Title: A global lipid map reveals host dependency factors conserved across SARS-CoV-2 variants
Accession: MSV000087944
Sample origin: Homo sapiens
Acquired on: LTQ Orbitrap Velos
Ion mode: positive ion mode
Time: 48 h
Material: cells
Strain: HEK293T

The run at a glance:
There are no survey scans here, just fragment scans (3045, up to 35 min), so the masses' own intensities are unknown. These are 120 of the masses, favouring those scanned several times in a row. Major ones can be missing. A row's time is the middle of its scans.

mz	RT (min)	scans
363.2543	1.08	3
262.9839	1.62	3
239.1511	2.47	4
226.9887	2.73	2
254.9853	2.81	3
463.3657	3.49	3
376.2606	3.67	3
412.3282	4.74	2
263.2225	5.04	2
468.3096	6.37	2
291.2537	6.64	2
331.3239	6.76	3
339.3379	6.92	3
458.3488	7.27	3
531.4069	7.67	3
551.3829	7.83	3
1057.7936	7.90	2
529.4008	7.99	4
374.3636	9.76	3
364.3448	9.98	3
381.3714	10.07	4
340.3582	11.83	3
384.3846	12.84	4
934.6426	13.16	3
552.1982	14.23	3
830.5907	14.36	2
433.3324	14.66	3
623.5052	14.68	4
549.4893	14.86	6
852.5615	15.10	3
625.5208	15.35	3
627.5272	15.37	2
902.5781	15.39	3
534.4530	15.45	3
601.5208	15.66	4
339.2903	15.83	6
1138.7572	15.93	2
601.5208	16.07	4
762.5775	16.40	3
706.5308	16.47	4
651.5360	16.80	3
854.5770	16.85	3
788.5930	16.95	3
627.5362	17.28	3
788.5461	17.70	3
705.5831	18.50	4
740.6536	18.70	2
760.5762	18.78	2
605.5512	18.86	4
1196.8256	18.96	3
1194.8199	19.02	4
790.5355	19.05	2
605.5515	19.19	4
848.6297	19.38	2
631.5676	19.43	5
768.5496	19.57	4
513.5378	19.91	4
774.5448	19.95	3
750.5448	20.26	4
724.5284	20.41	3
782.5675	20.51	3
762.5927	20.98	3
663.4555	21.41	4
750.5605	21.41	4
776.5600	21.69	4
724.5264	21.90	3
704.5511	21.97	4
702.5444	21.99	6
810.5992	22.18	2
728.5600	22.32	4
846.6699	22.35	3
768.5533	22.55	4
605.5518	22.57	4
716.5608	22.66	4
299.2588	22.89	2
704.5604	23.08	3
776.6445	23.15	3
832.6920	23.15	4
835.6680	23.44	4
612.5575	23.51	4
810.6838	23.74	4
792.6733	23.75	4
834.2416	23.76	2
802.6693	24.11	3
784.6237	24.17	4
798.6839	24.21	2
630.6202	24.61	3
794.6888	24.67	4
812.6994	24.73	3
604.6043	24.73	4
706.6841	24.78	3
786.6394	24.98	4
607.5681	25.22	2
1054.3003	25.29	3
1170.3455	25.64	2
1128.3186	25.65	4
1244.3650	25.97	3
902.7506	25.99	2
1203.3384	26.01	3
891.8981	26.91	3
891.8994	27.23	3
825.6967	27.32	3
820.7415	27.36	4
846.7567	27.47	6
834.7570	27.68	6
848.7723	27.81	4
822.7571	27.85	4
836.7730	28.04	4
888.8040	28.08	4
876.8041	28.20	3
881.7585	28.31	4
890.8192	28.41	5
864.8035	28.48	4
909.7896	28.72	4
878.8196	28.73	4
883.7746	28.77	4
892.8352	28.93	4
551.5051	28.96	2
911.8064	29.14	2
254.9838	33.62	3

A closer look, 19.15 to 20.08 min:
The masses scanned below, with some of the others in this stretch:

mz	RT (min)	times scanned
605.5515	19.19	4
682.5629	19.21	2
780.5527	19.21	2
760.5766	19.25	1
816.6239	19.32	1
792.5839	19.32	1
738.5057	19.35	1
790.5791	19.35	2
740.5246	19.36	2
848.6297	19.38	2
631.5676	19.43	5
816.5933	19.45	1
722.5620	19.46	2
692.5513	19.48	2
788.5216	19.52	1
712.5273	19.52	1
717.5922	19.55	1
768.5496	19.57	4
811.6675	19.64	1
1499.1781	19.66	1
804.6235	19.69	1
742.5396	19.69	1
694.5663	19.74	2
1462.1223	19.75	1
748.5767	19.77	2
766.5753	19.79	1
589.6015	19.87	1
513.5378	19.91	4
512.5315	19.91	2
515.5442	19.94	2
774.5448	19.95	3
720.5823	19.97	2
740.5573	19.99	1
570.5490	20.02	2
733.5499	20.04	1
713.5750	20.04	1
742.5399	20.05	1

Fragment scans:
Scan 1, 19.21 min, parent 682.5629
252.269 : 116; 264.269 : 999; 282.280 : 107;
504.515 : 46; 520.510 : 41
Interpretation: Likely the lipid HexCer 34:1;O2 (C40H77NO8, [M+H-H2O]+).
Assigned peaks:
- 252.269 C17H34N+
- 264.269 C18H34N+
- 282.280 C18H36NO+
- 504.515 C34H66NO+
- 520.510 C34H66NO2+

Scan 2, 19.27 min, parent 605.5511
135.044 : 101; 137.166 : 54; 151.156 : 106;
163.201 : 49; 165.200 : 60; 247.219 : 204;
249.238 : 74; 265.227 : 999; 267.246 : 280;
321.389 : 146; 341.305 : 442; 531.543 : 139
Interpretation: Ion formula probably C39H73O4+. Much of the strong signal is not assigned to this ion.

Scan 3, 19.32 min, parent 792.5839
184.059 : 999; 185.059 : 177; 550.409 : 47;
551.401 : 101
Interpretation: Ion formula probably C46H81NO7P+. The selected precursor is its M+2 isotope peak.

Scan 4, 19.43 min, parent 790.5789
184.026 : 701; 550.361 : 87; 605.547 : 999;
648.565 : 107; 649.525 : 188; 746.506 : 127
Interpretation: Ion formula probably C46H81NO7P+. A better scan would help confirm this.

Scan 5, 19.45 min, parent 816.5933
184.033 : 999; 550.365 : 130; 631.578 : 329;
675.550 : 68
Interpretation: Ion formula probably C48H83NO7P+. A better scan would help confirm this. Much of the strong signal is not assigned to this ion.

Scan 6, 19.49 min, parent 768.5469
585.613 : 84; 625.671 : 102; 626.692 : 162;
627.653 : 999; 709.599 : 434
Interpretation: Composition C43H77NO8P+; not identified further. The selected precursor is its M+2 isotope peak.

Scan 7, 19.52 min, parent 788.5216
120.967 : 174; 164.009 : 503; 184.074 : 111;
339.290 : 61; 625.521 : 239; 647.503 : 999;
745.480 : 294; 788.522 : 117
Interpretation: Ion formula probably C43H76NNaO8P+.
Assigned peaks:
- 164.009 C2H8NNaO4P+
- 339.290 C21H39O3+
- 625.521 C41H69O4+
- 745.480 C41H71NaO8P+ (C2H5N lost)
- 788.522 C43H76NNaO8P+ (precursor)

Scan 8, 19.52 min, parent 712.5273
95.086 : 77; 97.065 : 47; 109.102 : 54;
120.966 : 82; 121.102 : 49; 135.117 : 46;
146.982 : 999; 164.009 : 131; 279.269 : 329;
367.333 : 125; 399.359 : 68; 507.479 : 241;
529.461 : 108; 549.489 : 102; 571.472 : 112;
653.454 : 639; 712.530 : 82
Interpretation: Likely the lipid PC O-30:1 (C38H76NO7P, [M+Na]+).
Assigned peaks:
- 95.086 C7H11+
- 97.065 C6H9O+
- 109.102 C8H13+
- 121.102 C9H13+
- 135.117 C10H15+
- 146.982 C2H5NaO4P+
- 164.009 C2H8NNaO4P+
- 279.269 C19H35O+
- 507.479 C33H63O3+
- 529.461 C33H62NaO3+
- 549.489 C35H65O4+
- 653.454 C35H67NaO7P+ (C3H9N lost)
- 712.530 C38H76NNaO7P+ (precursor)

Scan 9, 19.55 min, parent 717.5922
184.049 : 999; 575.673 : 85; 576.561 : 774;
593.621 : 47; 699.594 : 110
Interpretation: Composition C40H82N2O6P+; not identified further. A better scan would help confirm this.

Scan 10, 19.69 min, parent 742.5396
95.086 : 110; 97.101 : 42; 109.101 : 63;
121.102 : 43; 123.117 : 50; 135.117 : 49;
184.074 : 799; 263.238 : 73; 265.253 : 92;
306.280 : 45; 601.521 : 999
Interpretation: Composition C41H77NO8P+; not identified further. Class: Glycerophospholipids.
Assigned peaks:
- 95.086 C7H11+
- 97.101 C7H13+
- 109.101 C8H13+
- 121.102 C9H13+
- 123.117 C9H15+
- 135.117 C10H15+
- 184.074 C5H15NO4P+
- 263.238 C18H31O+
- 265.253 C18H33O+
- 306.280 C20H36NO+
- 601.521 C39H69O4+

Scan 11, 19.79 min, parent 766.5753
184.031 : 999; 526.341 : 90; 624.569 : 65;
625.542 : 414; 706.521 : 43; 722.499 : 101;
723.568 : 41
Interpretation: Ion formula probably C44H81NO7P+. Class: Glycerophospholipids. A better scan would help confirm this.
Assigned peaks:
- 706.521 C41H73NO6P+ (C3H8O lost)

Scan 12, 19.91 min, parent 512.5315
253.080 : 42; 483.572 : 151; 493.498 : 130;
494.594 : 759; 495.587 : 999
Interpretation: Reads as inorganic or metal-containing ion.

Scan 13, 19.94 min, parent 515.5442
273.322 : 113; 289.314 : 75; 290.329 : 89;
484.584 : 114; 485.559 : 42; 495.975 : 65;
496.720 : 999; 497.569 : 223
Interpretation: Reads as inorganic or metal-containing ion. A better scan would help confirm this.

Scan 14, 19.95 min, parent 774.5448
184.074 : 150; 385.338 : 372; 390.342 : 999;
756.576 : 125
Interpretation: Ion formula probably C45H77NO7P+.
Assigned peaks:
- 184.074 C5H15NO4P+

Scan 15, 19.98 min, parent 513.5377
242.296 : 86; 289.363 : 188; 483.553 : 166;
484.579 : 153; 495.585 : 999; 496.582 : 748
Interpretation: Reads as inorganic or metal-containing ion.

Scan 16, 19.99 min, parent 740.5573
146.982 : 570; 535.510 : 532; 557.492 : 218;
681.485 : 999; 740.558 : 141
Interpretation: A weak lead: PC O-32:1, C40H80NO7P, [M+Na]+.
Assigned peaks:
- 146.982 C2H5NaO4P+
- 535.510 C35H67O3+
- 557.492 C35H66NaO3+
- 681.485 C37H71NaO7P+ (C3H9N lost)
- 740.558 C40H80NNaO7P+ (precursor)

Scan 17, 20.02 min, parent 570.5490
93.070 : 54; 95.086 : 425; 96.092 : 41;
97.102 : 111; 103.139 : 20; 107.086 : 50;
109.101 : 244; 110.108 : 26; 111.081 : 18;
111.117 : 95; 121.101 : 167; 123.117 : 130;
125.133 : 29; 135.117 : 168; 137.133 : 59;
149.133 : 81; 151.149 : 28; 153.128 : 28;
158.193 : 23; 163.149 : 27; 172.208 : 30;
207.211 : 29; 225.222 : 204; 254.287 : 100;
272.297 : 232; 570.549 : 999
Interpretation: By mass alone: 163.149 C12H19+, 153.128 C10H17O+, 151.149 C11H19+, 149.133 C11H17+, 137.133 C10H17+, 135.117 C10H15+, 125.133 C9H17+, 123.117 C9H15+, 121.101 C9H13+, 111.117 C8H15+, 109.101 C8H13+, 107.086 C8H11+, 97.102 C7H13+, 95.086 C7H11+, 93.070 C7H9+. No formula scored well. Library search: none.

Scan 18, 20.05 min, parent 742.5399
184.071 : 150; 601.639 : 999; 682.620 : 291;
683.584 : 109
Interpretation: Ion formula probably C41H77NO8P+. Much of the strong signal is not assigned to this ion.

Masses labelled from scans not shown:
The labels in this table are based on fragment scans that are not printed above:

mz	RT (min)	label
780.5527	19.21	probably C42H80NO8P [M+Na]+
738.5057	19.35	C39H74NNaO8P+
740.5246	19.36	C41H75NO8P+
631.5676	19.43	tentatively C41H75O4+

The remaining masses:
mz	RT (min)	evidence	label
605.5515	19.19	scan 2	tentatively C39H73O4+ (the spectrum may be mixed)
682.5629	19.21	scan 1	likely HexCer 34:1;O2, C40H77NO8 [M+H-H2O]+
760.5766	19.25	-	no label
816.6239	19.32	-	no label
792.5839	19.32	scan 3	perhaps an isotope peak of C46H81NO7P+
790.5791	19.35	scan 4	tentatively C46H81NO7P+
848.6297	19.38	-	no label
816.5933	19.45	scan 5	tentatively C48H83NO7P+ (the spectrum may be mixed)
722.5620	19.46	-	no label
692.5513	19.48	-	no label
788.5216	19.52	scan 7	tentatively C43H76NNaO8P+
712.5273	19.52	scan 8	likely PC O-30:1, C38H76NO7P [M+Na]+
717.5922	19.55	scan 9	probably C40H82N2O6P+
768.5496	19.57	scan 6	perhaps an isotope peak of C43H77NO8P+
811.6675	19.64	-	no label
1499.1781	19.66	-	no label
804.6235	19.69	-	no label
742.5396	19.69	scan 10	C41H77NO8P+
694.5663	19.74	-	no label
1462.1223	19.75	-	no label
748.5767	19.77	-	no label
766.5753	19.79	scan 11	tentatively C44H81NO7P+
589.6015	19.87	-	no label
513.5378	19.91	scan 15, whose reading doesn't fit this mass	no label
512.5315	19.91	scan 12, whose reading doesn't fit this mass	no label
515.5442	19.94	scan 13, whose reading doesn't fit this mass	no label
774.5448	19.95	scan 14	tentatively C45H77NO7P+
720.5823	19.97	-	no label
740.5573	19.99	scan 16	tentatively PC O-32:1, C40H80NO7P [M+Na]+
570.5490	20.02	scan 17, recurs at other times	no label (perhaps background, or a peak's tail)
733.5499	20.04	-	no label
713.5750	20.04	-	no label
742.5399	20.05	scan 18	tentatively C41H77NO8P+ (the spectrum may be mixed)